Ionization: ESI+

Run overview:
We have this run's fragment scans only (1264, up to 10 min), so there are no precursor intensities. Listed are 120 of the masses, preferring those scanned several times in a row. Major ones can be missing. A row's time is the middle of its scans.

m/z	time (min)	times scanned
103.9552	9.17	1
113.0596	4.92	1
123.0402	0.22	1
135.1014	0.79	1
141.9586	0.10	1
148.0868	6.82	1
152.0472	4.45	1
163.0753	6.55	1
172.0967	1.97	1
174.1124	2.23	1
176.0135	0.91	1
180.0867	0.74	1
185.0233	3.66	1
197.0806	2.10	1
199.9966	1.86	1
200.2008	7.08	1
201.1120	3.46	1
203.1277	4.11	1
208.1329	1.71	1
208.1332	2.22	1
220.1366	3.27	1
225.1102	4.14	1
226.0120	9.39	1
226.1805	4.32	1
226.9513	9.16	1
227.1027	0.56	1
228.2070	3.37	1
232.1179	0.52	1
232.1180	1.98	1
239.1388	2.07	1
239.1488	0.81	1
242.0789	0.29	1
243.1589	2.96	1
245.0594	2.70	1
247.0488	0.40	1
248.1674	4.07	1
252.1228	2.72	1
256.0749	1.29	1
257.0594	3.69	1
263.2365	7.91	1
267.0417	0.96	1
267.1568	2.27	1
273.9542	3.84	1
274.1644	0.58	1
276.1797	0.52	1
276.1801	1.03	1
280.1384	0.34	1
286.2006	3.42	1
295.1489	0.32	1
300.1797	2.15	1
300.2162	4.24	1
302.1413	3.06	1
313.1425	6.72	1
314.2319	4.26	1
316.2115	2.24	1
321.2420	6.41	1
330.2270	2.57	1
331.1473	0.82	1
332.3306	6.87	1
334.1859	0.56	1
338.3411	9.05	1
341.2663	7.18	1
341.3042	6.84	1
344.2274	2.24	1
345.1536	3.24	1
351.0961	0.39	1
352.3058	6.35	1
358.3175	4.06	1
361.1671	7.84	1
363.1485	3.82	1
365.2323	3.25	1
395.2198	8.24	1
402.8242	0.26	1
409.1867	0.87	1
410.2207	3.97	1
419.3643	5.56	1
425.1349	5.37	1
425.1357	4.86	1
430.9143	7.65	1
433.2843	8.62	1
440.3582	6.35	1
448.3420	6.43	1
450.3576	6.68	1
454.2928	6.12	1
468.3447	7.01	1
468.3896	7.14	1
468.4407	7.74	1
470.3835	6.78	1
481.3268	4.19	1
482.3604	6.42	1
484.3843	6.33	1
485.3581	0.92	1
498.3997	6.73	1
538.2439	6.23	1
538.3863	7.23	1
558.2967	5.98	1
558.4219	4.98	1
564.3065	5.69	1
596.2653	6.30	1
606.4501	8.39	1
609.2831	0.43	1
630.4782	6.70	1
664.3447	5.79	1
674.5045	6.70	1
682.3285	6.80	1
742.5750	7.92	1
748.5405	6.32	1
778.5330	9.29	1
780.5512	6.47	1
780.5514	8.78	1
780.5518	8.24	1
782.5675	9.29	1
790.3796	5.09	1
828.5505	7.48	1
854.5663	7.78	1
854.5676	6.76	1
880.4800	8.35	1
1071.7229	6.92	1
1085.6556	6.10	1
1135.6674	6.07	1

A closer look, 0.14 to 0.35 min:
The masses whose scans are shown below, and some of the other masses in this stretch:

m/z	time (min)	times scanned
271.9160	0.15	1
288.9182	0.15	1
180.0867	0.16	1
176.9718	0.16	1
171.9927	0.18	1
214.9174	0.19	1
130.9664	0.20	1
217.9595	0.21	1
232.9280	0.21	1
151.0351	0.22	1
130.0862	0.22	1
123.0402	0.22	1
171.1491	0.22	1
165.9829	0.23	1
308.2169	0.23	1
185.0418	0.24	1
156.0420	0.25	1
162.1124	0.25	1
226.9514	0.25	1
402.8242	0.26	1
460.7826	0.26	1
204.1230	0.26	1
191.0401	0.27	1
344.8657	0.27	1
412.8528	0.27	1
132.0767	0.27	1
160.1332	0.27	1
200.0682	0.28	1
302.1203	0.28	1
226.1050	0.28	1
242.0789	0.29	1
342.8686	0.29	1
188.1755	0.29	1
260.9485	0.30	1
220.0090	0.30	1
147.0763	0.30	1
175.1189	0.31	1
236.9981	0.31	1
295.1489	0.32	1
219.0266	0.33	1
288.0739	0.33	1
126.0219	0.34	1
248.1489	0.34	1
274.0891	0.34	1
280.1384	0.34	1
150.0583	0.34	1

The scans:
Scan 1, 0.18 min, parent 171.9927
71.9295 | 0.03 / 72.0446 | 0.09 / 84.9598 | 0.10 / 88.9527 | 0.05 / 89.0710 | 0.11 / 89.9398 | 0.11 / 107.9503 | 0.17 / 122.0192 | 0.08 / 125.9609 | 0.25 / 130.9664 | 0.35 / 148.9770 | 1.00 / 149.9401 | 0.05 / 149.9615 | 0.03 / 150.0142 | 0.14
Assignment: Likely inorganic or metal-containing ion. Estimated probability 0.80.

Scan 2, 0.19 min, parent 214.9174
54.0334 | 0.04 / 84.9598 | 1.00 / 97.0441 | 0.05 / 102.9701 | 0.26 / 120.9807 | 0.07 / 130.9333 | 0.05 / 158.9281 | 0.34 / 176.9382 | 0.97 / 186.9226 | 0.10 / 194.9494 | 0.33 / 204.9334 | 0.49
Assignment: Likely inorganic or metal-containing ion. Estimated probability 0.80.

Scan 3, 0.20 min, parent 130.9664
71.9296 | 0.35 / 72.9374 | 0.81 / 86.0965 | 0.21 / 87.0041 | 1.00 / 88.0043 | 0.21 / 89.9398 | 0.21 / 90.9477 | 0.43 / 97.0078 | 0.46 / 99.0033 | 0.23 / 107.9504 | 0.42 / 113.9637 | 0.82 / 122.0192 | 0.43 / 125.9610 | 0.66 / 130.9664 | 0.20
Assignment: Likely iron adduct ion: FeC2H5NO2+. Estimated probability 0.97.

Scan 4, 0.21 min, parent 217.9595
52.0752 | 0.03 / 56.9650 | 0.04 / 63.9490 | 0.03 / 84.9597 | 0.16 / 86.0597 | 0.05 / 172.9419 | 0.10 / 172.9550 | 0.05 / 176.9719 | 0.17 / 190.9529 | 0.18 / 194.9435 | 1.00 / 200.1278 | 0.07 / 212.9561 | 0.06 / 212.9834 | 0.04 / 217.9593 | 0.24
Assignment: Likely inorganic or metal-containing ion. This scan alone may not settle the call. Estimated probability 0.78.

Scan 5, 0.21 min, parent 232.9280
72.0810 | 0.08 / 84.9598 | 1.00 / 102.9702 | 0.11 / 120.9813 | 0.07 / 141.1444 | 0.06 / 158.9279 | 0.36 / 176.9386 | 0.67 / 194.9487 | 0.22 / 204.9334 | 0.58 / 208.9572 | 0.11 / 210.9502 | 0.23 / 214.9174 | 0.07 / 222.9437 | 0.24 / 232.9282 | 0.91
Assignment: Likely inorganic or metal-containing ion. Estimated probability 0.80.

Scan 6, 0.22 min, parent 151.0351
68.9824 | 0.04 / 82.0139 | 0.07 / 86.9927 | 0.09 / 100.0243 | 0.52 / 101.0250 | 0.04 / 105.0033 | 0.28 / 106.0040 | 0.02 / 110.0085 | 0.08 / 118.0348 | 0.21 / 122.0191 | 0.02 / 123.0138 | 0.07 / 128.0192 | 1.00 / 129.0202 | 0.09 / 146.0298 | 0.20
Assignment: Likely magnesium adduct ion: MgC5H7N2O2+. Estimated probability 0.79.

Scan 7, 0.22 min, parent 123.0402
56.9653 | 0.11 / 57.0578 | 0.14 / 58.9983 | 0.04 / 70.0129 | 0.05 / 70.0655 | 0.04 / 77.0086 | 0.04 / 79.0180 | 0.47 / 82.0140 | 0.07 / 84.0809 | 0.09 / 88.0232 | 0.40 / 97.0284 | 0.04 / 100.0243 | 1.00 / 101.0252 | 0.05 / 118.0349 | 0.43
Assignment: Likely magnesium adduct ion: MgC4H7N2O+. Estimated probability 0.70.

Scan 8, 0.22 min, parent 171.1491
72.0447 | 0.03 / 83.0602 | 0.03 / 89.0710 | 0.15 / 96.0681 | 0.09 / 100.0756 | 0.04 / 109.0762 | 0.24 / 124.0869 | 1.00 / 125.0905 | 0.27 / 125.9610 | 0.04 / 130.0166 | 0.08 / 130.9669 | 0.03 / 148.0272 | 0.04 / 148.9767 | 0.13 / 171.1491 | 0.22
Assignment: Best ion formula, uncertain: C9H19N2O+. This scan alone may not settle the call.

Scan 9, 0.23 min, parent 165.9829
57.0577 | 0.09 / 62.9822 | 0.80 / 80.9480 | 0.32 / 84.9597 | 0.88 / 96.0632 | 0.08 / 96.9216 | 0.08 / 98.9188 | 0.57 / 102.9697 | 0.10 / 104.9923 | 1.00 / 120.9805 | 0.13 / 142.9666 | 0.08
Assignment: Likely inorganic or metal-containing ion. Estimated probability 0.65.

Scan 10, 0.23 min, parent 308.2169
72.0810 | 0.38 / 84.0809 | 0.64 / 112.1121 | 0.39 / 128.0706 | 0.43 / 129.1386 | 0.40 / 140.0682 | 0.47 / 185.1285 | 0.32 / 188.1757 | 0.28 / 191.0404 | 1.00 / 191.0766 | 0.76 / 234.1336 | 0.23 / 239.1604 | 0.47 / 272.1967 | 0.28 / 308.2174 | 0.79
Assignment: Ion C13H30N3O5+, likely [M+H]+ of C13H29N3O5; structure open. This scan alone may not settle the call. Estimated probability 0.82.

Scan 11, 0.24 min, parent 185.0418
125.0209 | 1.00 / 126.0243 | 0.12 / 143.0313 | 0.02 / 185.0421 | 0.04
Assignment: Ion C6H10NaO5+, likely [M+Na]+ of C6H10O5; structure open. Estimated probability 0.76.
Candidates for C6H10O5 [M+Na]+, with the chance of each: 0.18 Meglutol, CC(O)(CC(=O)O)CC(=O)O; 0.10 (1-acetyloxy-1-hydroxyethyl) acetate, CC(=O)OC(C)(O)OC(C)=O; 0.72 other

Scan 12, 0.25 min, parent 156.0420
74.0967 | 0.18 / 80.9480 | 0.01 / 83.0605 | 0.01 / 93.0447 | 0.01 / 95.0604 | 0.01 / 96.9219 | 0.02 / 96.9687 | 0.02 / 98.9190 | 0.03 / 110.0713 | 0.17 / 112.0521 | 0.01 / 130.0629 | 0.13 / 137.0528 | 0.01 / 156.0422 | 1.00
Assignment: Likely inorganic or metal-containing ion. This scan alone may not settle the call. Estimated probability 0.78.

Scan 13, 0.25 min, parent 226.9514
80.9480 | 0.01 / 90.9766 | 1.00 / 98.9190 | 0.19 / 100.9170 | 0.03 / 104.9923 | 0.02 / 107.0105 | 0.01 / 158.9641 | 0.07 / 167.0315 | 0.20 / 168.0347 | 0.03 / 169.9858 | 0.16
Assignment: Likely salt cluster ion. Estimated probability 0.80.

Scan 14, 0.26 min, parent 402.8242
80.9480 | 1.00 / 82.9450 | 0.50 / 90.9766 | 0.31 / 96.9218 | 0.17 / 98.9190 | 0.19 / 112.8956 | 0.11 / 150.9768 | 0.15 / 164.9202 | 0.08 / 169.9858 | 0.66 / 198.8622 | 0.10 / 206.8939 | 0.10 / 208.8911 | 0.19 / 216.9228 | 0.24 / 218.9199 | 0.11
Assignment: Likely inorganic or metal-containing ion. Estimated probability 0.80.

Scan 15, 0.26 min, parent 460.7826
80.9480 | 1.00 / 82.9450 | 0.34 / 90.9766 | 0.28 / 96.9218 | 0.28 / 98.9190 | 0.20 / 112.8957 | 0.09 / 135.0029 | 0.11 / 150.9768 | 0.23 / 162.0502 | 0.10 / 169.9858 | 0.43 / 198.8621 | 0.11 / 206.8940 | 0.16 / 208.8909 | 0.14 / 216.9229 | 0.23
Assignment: Likely inorganic or metal-containing ion. Estimated probability 0.80.

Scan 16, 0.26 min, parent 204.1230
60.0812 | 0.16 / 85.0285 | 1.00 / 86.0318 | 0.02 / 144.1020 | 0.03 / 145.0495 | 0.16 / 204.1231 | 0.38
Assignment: C9H18NO4, seen as [M]+. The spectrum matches Acetylcarnitine, CC(=O)OC(CC(=O)O)C[N+](C)(C)C (MSI level 2). Stereochemistry is not determined.

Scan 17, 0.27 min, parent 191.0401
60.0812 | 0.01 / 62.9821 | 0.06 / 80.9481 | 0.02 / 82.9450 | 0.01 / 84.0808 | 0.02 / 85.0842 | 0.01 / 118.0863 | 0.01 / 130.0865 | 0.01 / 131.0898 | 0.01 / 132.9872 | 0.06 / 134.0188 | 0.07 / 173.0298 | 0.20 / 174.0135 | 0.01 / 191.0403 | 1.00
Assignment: Losses from the precursor: H2O to 173.0298.

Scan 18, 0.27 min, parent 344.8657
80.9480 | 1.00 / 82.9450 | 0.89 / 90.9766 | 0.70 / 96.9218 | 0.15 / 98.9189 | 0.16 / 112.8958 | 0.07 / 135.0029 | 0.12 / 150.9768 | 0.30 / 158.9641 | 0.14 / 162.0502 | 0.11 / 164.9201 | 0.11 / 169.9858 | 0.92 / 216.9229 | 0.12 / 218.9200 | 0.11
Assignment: Likely inorganic or metal-containing ion. Estimated probability 0.80.

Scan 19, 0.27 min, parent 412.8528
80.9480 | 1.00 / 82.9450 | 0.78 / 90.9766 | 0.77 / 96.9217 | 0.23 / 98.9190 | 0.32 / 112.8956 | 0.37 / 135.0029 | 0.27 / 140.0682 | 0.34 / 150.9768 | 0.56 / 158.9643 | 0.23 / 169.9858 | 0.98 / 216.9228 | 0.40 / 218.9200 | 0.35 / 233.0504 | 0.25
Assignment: Likely inorganic or metal-containing ion. Estimated probability 0.80.

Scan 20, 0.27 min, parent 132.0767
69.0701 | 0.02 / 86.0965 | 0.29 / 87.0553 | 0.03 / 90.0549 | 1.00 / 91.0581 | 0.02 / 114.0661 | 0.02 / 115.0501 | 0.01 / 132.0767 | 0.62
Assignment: [M+H]+ of C4H9N3O2, probably Creatine, CN(CC(=O)O)C(=N)N. Estimated probability 0.89. Likely class: Carboxylic acids and derivatives.
Candidates for C4H9N3O2 [M+H]+, with the chance of each: 0.89 Creatine, CN(CC(=O)O)C(=N)N; 0.11 other

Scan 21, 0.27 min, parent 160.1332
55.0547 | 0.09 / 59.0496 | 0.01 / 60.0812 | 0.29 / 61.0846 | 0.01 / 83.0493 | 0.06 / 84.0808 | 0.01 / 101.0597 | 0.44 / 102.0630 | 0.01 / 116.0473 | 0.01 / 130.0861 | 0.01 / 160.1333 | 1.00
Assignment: The ion is C8H18NO2+. Estimated probability 1.00.

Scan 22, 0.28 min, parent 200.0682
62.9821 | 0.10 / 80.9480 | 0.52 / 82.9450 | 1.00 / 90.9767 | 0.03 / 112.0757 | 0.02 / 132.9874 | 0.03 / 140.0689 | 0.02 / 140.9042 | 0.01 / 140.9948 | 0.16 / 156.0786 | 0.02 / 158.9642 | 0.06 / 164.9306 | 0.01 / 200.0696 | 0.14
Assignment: The ion is C7H15KNO3+. This ion alone may not settle the call. Some main peaks are unassigned, so the spectrum may be mixed.

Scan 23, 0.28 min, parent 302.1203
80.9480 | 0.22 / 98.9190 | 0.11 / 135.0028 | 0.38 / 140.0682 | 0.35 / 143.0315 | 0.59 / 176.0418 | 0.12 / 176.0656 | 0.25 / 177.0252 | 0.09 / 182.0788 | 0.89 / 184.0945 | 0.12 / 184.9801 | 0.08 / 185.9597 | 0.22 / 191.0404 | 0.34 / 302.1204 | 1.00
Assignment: Best ion formula, uncertain: C11H21NNaO7+. Estimated probability 0.55.

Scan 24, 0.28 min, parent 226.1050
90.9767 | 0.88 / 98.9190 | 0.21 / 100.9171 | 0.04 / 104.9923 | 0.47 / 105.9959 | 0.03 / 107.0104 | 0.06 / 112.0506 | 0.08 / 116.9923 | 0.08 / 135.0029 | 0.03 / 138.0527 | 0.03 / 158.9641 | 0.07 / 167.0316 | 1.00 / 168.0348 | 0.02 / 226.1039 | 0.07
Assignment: [M+Na]+ of C9H17NO4, probably Acetylcarnitine, CC(=O)OC(CC(=O)O)C[N+](C)(C)C. Some main peaks are unassigned, so the spectrum may be mixed.

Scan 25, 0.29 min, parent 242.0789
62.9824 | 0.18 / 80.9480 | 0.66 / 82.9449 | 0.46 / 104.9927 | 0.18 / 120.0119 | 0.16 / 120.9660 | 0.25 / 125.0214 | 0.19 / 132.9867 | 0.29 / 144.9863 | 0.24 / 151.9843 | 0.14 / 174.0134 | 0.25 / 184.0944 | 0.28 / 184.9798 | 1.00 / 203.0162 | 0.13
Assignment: Appears at about the same time as scan 24, and together they fit one molecule, C9H17NO4, as [M+Na]+ there and [M+K]+ here. The ion is then C9H17KNO4+.

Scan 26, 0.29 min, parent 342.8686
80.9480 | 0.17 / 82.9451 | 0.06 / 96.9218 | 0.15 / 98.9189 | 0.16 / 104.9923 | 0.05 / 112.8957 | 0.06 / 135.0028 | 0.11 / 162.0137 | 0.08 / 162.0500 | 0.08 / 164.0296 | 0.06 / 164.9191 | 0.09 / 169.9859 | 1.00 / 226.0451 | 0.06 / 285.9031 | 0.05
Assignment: Likely inorganic or metal-containing ion. This scan alone may not settle the call. Estimated probability 0.78.

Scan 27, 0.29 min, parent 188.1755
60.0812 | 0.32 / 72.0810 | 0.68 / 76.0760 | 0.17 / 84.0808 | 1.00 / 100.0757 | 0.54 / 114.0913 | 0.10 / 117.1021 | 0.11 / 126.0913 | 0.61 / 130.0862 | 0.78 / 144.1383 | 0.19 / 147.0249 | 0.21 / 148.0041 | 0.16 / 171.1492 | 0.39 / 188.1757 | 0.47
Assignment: Tentatively N1-Acetylspermidine, CC(=O)NCCCNCCCCN (C9H21N3O, [M+H]+). Estimated probability 0.58. Likely class: Carboximidic acids and derivatives.
Candidates for C9H21N3O [M+H]+, with the chance of each: 0.58 N1-Acetylspermidine, CC(=O)NCCCNCCCCN; 0.03 N8-Acetylspermidine, CC(=O)NCCCCNCCCN; 0.39 other

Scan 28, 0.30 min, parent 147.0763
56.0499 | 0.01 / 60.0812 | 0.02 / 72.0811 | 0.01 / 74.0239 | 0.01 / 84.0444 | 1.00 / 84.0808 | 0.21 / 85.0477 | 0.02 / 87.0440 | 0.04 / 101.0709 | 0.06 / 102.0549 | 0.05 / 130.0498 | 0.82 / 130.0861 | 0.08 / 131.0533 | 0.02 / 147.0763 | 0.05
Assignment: C5H10N2O3, seen as [M+H]+. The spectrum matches Glutamine, N=C(O)CCC(N)C(=O)O (MSI level 2). Regioisomers cannot be ruled out by MS2.

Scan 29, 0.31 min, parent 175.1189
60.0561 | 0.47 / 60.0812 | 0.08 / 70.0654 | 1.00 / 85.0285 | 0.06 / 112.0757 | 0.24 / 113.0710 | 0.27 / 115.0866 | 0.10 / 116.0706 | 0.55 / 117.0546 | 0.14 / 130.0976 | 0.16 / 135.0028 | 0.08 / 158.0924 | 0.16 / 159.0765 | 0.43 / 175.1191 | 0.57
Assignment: Tentative: Arginine (C6H14N4O2, [M+H]+), NC(CCCNC(=N)N)C(=O)O, or a close isomer.

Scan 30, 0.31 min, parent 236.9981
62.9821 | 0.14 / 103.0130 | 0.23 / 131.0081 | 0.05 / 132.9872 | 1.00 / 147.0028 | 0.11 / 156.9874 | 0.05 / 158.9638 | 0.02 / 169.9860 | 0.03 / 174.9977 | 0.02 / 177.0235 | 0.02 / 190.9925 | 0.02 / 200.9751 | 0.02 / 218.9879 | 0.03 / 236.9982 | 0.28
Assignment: Tentative formulas, best first: C8H10ClO4S+, score 0.08.

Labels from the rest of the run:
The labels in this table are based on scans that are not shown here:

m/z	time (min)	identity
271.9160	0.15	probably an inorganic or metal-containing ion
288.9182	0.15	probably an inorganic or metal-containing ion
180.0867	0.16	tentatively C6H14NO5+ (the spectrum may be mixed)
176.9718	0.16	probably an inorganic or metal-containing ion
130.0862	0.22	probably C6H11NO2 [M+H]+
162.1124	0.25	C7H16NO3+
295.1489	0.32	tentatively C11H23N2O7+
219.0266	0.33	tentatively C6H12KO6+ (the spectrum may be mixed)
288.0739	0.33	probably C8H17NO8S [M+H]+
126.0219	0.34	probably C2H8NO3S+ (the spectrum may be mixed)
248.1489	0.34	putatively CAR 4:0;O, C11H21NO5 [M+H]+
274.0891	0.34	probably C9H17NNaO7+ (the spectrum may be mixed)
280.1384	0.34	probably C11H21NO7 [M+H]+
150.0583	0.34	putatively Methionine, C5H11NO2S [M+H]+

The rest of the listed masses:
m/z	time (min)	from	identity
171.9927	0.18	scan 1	probably an inorganic or metal-containing ion
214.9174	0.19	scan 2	probably an inorganic or metal-containing ion
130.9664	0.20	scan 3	probably an iron adduct ion
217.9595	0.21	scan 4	probably an inorganic or metal-containing ion
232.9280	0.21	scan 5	probably an inorganic or metal-containing ion
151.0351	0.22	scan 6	probably a magnesium adduct ion
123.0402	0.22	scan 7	probably a magnesium adduct ion
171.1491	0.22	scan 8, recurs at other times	tentatively C9H19N2O+ (perhaps background, or a peak's tail)
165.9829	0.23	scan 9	probably an inorganic or metal-containing ion
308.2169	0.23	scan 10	probably C13H29N3O5 [M+H]+
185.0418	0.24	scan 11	probably C6H10O5 [M+Na]+
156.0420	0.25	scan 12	probably an inorganic or metal-containing ion
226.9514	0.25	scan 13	probably a salt cluster ion
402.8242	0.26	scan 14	probably an inorganic or metal-containing ion
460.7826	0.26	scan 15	probably an inorganic or metal-containing ion
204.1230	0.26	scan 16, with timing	putatively Acetylcarnitine, C9H18NO4 [M]+, though it may just be [M+H]+ of the molecule that gives 226.1050 (likely Acetylcarnitine)
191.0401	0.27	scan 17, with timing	probably [M+2Na-H]+ of the molecule that gives 147.0763 (putatively Glutamine)
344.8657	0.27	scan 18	probably an inorganic or metal-containing ion
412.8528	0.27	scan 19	probably an inorganic or metal-containing ion
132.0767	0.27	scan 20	likely Creatine, C4H9N3O2 [M+H]+
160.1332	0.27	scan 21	C8H18NO2+
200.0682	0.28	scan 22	probably C7H15KNO3+ (the spectrum may be mixed)
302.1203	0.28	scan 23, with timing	probably [M+Na]+ of the molecule that gives 280.1384 (C11H21NO7)
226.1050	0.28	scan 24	likely Acetylcarnitine, C9H17NO4 [M+Na]+ (the spectrum may be mixed)
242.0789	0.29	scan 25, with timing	probably [M+K]+ of the molecule that gives 226.1050 (likely Acetylcarnitine)
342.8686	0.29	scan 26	probably an inorganic or metal-containing ion
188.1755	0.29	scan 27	tentatively N1-Acetylspermidine, C9H21N3O [M+H]+
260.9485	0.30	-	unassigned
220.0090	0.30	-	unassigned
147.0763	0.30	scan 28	putatively Glutamine, C5H10N2O3 [M+H]+
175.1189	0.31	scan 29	tentatively Arginine or an isomer, C6H14N4O2 [M+H]+
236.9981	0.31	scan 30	unassigned

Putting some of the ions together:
- At 0.28 min, 2 masses probably come from one molecule, likely Acetylcarnitine (C9H17NO4): 226.1050 [M+Na]+ and 242.0789 [M+K]+.
- At 0.30 min, 2 masses probably come from one molecule, putatively Glutamine (C5H10N2O3): 147.0763 [M+H]+ and 191.0401 [M+2Na-H]+.
- At 0.34 min, 2 masses probably come from one molecule, C11H21NO7: 280.1384 [M+H]+ and 302.1203 [M+Na]+.